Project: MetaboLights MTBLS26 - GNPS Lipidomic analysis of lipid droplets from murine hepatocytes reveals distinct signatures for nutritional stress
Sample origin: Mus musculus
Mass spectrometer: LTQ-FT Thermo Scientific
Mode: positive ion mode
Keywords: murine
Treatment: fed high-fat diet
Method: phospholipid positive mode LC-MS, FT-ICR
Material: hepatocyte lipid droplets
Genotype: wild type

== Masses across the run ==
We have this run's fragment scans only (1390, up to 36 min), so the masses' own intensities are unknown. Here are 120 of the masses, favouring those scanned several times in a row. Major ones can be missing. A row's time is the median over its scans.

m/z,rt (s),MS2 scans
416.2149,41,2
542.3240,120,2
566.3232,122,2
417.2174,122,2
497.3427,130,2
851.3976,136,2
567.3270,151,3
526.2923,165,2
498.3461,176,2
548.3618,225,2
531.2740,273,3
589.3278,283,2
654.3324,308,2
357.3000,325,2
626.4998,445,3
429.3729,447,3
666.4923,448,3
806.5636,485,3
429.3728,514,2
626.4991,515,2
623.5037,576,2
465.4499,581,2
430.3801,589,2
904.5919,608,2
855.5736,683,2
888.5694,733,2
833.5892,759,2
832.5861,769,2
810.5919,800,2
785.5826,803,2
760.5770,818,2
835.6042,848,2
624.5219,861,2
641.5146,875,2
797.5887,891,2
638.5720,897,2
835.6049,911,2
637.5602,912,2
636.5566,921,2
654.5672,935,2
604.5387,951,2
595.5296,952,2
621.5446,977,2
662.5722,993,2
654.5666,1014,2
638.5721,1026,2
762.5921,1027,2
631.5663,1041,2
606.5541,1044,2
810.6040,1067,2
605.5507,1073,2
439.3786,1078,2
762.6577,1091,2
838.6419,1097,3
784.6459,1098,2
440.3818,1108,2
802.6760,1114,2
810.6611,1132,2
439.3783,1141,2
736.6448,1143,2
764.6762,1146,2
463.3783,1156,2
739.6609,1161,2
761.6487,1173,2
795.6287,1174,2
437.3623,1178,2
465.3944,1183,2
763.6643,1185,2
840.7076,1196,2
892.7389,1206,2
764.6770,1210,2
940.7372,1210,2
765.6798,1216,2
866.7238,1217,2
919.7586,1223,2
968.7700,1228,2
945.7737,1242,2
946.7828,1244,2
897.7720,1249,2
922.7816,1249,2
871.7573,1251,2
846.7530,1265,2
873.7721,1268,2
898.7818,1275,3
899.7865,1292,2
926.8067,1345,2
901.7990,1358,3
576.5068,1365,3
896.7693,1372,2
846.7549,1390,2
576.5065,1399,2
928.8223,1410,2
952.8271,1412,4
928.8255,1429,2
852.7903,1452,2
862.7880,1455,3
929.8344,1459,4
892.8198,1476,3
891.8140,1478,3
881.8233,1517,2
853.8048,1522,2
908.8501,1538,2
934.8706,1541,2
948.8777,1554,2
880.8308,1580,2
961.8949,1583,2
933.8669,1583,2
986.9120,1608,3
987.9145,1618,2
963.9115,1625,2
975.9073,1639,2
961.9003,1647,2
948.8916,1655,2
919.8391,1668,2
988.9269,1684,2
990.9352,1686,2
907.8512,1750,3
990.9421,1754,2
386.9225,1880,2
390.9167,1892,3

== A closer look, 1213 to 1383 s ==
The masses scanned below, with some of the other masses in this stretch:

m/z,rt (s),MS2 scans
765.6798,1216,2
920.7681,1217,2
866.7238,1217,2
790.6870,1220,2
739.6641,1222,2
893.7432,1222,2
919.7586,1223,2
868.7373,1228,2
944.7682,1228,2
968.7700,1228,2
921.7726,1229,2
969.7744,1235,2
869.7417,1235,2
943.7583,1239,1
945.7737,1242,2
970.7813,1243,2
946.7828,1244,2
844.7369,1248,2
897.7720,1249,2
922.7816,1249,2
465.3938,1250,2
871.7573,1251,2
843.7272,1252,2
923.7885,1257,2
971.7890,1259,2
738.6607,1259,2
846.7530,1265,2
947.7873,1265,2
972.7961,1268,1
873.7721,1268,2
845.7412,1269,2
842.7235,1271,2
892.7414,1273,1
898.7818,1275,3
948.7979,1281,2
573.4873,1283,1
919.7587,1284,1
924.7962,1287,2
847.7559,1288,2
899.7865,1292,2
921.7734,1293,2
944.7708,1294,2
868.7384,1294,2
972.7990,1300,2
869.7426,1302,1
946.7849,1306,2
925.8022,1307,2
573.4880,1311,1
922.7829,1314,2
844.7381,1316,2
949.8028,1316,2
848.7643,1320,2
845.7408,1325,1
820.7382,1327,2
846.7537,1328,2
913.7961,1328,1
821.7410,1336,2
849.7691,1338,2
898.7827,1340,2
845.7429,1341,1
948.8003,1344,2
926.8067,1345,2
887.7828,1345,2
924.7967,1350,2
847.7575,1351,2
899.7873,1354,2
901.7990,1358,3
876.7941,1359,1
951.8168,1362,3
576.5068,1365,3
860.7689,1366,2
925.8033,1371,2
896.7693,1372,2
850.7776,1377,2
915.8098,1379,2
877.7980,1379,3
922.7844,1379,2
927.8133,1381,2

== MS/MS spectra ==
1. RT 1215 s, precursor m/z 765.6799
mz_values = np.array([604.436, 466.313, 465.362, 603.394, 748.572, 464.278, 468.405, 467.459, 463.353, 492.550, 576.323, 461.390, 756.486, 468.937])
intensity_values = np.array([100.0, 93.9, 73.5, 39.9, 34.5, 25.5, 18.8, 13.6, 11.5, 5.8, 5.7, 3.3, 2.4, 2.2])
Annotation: Best ion formula, uncertain: C47H90NO6+. What was isolated is the M+1 isotope of that ion.

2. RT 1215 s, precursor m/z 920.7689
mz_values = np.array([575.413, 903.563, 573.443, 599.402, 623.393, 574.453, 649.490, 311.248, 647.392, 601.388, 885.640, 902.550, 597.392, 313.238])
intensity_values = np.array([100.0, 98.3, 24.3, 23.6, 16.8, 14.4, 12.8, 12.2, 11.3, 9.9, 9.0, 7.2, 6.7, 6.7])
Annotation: Best ion formula, uncertain: C59H102NO6+. This scan alone may not settle the call. Much of the strong signal is not assigned to this ion.

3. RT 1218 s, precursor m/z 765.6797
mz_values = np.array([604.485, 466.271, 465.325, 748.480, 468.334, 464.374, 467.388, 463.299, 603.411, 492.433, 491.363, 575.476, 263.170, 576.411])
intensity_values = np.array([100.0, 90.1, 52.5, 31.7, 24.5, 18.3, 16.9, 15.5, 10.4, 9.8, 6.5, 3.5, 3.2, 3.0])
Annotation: Best ion formula, uncertain: C47H90NO6+. What was isolated is the M+1 isotope of that ion.

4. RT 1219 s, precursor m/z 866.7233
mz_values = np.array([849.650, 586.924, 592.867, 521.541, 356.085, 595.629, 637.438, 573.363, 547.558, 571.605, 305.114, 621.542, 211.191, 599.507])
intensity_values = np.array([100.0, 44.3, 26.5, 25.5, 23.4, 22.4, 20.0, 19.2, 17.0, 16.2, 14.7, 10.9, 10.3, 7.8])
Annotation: Best ion formula, uncertain: C55H96NO6+. This scan alone may not settle the call. Much of the strong signal is not assigned to this ion.

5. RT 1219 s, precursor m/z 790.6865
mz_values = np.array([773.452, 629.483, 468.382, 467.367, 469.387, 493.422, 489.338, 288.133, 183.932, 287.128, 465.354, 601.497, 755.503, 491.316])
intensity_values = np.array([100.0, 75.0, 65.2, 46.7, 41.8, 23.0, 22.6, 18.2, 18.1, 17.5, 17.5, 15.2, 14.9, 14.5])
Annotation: Best ion formula, uncertain: C49H92NO6+. This scan alone may not settle the call. Much of the strong signal is not assigned to this ion.

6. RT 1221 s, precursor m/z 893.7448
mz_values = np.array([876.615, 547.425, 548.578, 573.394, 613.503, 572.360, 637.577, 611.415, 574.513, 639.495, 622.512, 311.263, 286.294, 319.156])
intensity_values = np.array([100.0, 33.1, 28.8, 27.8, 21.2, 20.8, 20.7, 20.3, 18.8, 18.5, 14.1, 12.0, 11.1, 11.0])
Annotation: Best ion formula, uncertain: C57H98NO6+. What was isolated is the M+1 isotope of that ion.

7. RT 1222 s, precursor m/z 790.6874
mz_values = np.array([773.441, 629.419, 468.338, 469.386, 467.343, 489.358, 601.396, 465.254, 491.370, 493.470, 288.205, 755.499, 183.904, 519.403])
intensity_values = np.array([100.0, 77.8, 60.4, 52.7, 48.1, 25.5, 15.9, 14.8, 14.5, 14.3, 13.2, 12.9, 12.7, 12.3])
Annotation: Best ion formula, uncertain: C49H92NO6+. This scan alone may not settle the call. Much of the strong signal is not assigned to this ion.

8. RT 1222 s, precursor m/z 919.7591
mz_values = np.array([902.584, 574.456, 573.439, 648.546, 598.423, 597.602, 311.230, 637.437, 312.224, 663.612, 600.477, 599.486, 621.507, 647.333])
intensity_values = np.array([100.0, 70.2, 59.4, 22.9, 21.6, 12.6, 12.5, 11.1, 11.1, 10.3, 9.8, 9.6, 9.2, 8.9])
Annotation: Best ion formula, uncertain: C59H100NO6+. What was isolated is the M+1 isotope of that ion.

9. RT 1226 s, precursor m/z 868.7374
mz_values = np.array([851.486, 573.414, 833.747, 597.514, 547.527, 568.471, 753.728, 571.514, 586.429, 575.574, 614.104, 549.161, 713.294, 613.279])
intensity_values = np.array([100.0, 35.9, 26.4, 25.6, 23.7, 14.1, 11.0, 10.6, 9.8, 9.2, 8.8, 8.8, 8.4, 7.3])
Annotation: Best ion formula, uncertain: C55H98NO6+. Much of the strong signal is not assigned to this ion.

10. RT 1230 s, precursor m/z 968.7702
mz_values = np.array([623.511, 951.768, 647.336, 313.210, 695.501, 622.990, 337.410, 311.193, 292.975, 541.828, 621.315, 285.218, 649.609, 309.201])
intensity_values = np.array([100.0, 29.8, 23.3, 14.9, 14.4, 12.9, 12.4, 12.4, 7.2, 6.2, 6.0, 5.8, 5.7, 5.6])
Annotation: Best ion formula, uncertain: C63H102NO6+.
Annotated peaks:
- 649.609 C42H81O4+
- 695.501 C47H67O4+

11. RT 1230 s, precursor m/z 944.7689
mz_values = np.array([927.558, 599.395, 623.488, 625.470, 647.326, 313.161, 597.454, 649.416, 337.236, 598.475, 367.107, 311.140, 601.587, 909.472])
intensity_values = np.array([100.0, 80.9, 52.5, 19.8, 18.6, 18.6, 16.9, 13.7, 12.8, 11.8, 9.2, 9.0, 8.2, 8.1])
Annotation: Best ion formula, uncertain: C61H102NO6+. This scan alone may not settle the call. Much of the strong signal is not assigned to this ion.

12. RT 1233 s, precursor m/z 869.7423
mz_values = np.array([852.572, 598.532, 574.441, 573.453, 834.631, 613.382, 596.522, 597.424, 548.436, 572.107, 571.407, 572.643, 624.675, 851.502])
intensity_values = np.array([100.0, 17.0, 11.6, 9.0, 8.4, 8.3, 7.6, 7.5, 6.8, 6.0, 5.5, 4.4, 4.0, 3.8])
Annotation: Best ion formula, uncertain: C55H98NO6+. What was isolated is the M+1 isotope of that ion.

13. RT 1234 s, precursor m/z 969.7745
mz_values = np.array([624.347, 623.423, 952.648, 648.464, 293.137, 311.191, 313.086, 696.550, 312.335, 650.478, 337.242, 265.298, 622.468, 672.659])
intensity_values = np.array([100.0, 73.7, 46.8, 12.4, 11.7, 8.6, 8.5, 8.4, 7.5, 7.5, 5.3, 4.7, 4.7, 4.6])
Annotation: Best ion formula, uncertain: C63H102NO6+. What was isolated is the M+1 isotope of that ion.

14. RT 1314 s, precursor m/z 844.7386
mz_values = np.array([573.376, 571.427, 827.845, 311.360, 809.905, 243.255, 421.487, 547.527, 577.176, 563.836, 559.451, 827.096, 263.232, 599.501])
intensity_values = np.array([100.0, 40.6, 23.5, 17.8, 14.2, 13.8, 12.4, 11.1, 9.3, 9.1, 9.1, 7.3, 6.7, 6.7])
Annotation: Best ion formula, uncertain: C53H98NO6+. Much of the strong signal is not assigned to this ion.

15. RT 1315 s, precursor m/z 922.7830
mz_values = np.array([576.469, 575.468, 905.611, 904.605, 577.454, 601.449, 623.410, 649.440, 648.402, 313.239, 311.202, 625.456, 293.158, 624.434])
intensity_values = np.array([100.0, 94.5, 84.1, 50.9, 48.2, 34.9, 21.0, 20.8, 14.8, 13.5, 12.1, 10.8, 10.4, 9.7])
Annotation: Best ion formula, uncertain: C59H104NO6+.
Annotated peaks:
- 311.202 C21H27O2+
- 575.468 C36H63O5+
- 601.449 C37H61O6+

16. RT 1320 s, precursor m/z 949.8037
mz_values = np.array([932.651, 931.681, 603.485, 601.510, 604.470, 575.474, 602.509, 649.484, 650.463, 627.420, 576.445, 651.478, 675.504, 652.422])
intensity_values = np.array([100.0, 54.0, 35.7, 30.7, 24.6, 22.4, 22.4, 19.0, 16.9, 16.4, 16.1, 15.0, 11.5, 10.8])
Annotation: Best ion formula, uncertain: C61H106NO6+. What was isolated is the M+1 isotope of that ion.

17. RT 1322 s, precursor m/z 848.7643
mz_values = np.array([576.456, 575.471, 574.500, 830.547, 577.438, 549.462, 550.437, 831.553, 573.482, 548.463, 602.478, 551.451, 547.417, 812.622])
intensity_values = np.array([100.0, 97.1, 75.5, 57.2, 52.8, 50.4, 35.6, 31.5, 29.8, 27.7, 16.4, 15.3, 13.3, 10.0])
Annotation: Best ion formula, uncertain: C53H100NO6+. What was isolated is the M+2 isotope of that ion.

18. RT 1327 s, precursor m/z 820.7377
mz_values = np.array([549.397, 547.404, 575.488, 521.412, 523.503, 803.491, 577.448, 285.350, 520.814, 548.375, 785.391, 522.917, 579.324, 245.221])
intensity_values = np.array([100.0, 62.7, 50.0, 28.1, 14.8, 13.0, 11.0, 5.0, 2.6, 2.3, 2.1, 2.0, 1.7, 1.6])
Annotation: Best ion formula, uncertain: C51H98NO6+. This scan alone may not settle the call. Much of the strong signal is not assigned to this ion.

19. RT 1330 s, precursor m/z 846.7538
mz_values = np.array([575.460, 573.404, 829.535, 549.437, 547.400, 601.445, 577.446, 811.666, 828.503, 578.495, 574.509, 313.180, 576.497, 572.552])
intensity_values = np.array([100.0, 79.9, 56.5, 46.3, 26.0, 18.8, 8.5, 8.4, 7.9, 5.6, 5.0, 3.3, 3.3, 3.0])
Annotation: Best ion formula, uncertain: C53H100NO6+. This scan alone may not settle the call. Much of the strong signal is not assigned to this ion.

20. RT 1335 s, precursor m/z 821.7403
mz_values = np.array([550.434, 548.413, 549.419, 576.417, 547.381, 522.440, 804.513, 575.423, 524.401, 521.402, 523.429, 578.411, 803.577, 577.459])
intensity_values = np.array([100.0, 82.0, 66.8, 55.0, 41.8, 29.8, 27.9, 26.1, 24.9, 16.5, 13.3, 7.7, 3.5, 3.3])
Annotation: Best ion formula, uncertain: C51H98NO6+. What was isolated is the M+1 isotope of that ion.

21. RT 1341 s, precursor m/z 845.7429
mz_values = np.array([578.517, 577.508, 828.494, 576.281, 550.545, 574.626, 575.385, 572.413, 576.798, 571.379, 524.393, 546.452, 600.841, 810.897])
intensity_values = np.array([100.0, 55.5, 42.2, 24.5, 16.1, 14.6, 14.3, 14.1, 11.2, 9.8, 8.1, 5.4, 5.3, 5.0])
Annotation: Best ion formula, uncertain: C53H98NO6+. What was isolated is the M+1 isotope of that ion.

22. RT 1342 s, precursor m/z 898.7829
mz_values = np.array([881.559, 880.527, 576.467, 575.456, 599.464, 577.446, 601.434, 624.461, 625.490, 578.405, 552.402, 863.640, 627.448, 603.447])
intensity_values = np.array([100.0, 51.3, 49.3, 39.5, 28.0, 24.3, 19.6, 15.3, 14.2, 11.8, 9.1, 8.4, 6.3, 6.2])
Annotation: Best ion formula, uncertain: C57H104NO6+. This scan alone may not settle the call. Much of the strong signal is not assigned to this ion.

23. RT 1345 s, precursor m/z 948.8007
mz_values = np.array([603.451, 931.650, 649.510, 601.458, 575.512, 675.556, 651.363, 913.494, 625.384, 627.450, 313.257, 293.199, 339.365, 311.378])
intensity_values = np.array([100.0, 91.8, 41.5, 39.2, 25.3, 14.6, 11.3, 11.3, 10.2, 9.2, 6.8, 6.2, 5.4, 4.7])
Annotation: Best ion formula, uncertain: C61H106NO6+. Class: Glycerolipids.
Annotated peaks:
- 339.365 C23H47O+
- 675.556 C42H75O6+

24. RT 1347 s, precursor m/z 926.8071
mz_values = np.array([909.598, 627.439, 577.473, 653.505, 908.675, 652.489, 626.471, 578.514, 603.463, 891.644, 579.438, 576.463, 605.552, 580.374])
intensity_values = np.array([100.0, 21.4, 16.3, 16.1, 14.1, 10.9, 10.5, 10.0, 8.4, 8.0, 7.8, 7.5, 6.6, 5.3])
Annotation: Best ion formula, uncertain: C59H108NO6+. This scan alone may not settle the call. Much of the strong signal is not assigned to this ion.

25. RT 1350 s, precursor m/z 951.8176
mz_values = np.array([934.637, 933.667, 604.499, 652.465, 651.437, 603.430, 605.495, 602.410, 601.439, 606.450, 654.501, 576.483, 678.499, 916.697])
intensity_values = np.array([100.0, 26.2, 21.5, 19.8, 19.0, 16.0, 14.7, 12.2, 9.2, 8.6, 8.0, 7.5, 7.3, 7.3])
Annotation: Best ion formula, uncertain: C61H108NO6+. What was isolated is the M+1 isotope of that ion.

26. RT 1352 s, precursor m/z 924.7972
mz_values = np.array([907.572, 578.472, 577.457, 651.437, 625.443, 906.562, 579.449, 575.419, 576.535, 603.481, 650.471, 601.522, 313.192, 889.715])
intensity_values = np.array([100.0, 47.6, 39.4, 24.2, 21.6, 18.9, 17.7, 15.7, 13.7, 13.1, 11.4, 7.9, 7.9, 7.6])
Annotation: Best ion formula, uncertain: C59H106NO6+. Much of the strong signal is not assigned to this ion.

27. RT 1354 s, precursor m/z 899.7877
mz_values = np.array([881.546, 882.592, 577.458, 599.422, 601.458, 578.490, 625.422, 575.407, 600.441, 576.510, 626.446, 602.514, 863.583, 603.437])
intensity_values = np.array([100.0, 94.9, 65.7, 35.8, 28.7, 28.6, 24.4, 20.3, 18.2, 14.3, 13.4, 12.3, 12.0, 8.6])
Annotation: Best ion formula, uncertain: C57H104NO6+. What was isolated is the M+1 isotope of that ion.

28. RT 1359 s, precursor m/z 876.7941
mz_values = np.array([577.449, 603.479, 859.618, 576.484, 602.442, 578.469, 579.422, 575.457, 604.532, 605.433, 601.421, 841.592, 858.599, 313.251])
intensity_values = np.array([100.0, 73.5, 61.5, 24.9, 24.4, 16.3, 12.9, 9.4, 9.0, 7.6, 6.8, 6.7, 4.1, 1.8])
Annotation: Best ion formula, uncertain: C55H104NO6+. What was isolated is the M+2 isotope of that ion.

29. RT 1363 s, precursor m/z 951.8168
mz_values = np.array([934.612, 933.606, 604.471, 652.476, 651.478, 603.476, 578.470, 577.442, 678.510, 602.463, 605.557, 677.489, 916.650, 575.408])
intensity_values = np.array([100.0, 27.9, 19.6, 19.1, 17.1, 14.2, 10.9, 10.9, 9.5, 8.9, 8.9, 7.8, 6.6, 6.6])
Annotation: Best ion formula, uncertain: C61H108NO6+. What was isolated is the M+1 isotope of that ion.

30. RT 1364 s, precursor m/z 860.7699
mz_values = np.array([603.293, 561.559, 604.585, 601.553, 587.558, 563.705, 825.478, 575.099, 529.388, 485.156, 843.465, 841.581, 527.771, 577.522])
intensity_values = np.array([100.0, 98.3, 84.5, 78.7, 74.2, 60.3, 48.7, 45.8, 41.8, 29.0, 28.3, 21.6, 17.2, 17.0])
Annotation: Best ion formula, uncertain: C54H102NO6+.

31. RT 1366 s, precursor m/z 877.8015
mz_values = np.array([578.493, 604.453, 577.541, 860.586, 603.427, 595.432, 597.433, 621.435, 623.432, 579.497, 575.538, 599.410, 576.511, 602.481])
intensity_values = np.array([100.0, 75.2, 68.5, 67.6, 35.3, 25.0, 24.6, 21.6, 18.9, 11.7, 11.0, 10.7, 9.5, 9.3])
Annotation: Best ion formula, uncertain: C54H105N2O6+. Another ion of the same compound would help confirm this. Much of the strong signal is not assigned to this ion.

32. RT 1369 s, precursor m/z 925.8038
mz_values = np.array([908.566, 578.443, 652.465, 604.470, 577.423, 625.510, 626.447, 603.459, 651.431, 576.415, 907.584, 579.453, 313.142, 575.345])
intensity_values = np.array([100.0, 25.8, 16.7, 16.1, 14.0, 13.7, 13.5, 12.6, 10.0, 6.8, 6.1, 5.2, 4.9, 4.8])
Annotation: Best ion formula, uncertain: C59H106NO6+. What was isolated is the M+1 isotope of that ion.

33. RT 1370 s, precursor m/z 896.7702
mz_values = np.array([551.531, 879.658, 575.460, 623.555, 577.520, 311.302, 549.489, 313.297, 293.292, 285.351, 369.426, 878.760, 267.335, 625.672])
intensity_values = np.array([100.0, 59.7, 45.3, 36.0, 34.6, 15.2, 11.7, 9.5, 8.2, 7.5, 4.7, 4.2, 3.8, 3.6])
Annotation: Best ion formula, uncertain: C57H102NO6+.
Annotated peaks:
- 549.489 C35H65O4+
- 577.520 C37H69O4+
- 623.555 C39H75O5+
- 878.760 C57H100NO5+ (H2O lost)

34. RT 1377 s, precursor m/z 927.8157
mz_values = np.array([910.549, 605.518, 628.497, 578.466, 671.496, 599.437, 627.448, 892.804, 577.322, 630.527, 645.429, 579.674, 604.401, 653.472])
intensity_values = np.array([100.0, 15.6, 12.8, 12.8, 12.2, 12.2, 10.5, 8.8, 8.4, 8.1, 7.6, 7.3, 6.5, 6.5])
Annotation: Best ion formula, uncertain: C58H107N2O6+. Another ion of the same compound would help confirm this. Much of the strong signal is not assigned to this ion.

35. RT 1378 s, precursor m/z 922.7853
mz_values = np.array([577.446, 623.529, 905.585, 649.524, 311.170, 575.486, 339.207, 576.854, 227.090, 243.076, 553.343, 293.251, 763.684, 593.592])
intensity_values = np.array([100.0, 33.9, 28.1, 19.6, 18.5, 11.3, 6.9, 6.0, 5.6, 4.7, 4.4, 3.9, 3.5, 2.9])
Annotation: C59H104NO6+; most likely C59H100O6 as [M+NH4]+. No structure assigned.
Annotated peaks:
- 227.090 C11H15O5+
- 575.486 C40H63O2+
- 577.446 C35H61O6+
- 623.529 C38H71O6+
- 649.524 C43H69O4+

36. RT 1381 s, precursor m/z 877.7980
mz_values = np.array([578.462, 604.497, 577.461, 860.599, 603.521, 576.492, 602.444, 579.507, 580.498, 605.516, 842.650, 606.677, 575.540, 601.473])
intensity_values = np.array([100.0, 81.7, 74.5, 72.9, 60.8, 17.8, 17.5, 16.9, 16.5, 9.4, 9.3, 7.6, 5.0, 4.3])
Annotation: Best ion formula, uncertain: C54H105N2O6+. Another ion of the same compound would help confirm this. Much of the strong signal is not assigned to this ion.

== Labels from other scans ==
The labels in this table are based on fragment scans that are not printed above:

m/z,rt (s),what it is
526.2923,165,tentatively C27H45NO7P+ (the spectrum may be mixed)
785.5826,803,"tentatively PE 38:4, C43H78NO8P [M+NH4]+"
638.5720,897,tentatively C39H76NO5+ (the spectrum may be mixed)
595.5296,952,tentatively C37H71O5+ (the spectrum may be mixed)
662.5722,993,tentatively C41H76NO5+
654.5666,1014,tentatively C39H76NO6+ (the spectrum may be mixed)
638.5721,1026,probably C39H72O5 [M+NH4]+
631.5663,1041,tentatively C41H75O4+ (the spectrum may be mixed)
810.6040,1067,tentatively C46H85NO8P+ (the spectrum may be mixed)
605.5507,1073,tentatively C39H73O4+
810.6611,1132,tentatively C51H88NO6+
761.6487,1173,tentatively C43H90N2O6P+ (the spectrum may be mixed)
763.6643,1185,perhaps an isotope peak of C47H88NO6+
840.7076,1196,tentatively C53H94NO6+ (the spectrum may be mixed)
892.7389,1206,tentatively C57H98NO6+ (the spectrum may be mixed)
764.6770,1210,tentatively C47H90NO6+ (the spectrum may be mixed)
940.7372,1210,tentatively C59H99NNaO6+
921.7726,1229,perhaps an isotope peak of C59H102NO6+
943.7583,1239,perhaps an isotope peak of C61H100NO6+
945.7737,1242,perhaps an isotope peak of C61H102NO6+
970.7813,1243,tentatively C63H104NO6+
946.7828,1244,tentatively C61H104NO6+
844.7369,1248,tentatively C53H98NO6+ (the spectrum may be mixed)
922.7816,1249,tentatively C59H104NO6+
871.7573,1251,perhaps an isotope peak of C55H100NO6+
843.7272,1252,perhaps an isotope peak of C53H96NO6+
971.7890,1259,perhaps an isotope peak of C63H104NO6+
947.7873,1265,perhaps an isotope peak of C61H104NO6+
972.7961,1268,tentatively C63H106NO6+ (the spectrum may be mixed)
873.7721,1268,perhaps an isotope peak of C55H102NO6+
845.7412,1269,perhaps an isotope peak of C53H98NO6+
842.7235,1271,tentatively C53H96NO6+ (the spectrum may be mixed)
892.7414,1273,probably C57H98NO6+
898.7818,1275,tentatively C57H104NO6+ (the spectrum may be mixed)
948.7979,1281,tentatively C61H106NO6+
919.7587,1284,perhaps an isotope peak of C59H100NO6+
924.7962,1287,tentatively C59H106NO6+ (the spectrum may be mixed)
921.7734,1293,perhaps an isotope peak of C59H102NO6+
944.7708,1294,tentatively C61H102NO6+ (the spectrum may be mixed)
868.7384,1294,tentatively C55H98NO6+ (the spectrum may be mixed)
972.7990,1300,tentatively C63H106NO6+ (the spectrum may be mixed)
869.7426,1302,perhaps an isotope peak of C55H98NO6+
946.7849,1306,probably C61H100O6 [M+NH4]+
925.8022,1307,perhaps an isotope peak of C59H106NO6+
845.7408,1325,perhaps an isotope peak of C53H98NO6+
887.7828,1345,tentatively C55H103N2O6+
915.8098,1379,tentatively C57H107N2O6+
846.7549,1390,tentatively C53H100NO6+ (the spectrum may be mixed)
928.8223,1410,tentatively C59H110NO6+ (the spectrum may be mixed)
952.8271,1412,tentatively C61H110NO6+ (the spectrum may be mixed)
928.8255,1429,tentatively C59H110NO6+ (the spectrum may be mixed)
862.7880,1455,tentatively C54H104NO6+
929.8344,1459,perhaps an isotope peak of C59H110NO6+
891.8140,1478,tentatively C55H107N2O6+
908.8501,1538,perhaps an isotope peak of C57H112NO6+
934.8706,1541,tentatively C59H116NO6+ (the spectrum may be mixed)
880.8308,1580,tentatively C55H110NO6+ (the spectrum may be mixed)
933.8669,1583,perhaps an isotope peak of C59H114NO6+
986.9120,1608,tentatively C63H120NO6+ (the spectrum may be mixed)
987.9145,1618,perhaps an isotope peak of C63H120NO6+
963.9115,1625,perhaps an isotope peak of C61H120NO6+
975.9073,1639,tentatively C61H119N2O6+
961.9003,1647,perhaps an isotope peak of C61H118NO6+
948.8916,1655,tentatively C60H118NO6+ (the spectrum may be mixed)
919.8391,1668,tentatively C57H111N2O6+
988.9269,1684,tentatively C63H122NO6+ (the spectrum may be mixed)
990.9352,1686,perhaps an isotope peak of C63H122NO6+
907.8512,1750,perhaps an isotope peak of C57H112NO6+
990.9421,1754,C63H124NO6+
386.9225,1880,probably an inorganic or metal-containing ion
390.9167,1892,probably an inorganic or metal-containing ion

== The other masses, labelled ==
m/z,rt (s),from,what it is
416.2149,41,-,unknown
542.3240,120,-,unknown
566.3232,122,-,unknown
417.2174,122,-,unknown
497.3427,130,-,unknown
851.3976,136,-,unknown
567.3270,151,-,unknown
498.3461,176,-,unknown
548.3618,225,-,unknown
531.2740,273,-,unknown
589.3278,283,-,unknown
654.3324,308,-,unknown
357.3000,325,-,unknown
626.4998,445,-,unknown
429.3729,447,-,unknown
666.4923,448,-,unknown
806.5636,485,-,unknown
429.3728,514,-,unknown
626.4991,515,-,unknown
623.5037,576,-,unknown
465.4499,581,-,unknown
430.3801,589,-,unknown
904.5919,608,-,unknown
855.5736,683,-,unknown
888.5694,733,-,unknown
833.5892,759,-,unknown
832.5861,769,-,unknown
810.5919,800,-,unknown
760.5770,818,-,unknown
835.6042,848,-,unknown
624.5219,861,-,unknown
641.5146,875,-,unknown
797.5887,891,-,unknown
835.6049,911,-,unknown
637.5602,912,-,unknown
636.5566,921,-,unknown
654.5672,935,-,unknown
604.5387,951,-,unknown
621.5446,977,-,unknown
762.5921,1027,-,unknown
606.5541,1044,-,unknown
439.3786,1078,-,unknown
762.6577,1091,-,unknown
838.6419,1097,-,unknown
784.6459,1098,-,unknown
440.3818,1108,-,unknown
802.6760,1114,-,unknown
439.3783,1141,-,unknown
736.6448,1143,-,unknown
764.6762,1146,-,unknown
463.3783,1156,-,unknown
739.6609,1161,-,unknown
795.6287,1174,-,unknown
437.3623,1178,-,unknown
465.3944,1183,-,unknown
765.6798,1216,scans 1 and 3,perhaps an isotope peak of C47H90NO6+
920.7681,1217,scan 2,tentatively C59H102NO6+ (the spectrum may be mixed)
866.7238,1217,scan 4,tentatively C55H96NO6+ (the spectrum may be mixed)
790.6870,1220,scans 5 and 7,tentatively C49H92NO6+ (the spectrum may be mixed)
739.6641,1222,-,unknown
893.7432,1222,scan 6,perhaps an isotope peak of C57H98NO6+
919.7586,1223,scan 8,perhaps an isotope peak of C59H100NO6+
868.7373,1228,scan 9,tentatively C55H98NO6+ (the spectrum may be mixed)
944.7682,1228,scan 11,tentatively C61H102NO6+ (the spectrum may be mixed)
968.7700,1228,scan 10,tentatively C63H102NO6+
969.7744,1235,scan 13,perhaps an isotope peak of C63H102NO6+
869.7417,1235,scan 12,perhaps an isotope peak of C55H98NO6+
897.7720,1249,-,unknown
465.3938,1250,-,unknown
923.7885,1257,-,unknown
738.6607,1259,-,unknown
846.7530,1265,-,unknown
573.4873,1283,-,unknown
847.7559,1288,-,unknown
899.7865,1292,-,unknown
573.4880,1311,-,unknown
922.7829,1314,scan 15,tentatively C59H104NO6+
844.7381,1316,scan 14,tentatively C53H98NO6+ (the spectrum may be mixed)
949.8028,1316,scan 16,perhaps an isotope peak of C61H106NO6+
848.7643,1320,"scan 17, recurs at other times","perhaps an isotope peak of C53H100NO6+ (perhaps background, or a peak's tail)"
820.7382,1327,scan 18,tentatively C51H98NO6+ (the spectrum may be mixed)
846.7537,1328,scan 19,tentatively C53H100NO6+ (the spectrum may be mixed)
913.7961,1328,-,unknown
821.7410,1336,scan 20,perhaps an isotope peak of C51H98NO6+
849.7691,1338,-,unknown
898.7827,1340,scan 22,tentatively C57H104NO6+ (the spectrum may be mixed)
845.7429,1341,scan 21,perhaps an isotope peak of C53H98NO6+
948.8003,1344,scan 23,tentatively C61H106NO6+
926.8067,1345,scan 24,tentatively C59H108NO6+ (the spectrum may be mixed)
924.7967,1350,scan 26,tentatively C59H106NO6+ (the spectrum may be mixed)
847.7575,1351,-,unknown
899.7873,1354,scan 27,perhaps an isotope peak of C57H104NO6+
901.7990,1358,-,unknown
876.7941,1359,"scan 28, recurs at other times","perhaps an isotope peak of C55H104NO6+ (perhaps background, or a peak's tail)"
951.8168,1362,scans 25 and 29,perhaps an isotope peak of C61H108NO6+
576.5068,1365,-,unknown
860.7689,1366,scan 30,tentatively C54H102NO6+
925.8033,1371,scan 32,perhaps an isotope peak of C59H106NO6+
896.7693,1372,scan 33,tentatively C57H102NO6+
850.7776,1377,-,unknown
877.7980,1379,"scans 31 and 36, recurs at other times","tentatively C54H105N2O6+ (the spectrum may be mixed) (perhaps background, or a peak's tail)"
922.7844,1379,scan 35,probably C59H100O6 [M+NH4]+
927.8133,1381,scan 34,tentatively C58H107N2O6+ (the spectrum may be mixed)
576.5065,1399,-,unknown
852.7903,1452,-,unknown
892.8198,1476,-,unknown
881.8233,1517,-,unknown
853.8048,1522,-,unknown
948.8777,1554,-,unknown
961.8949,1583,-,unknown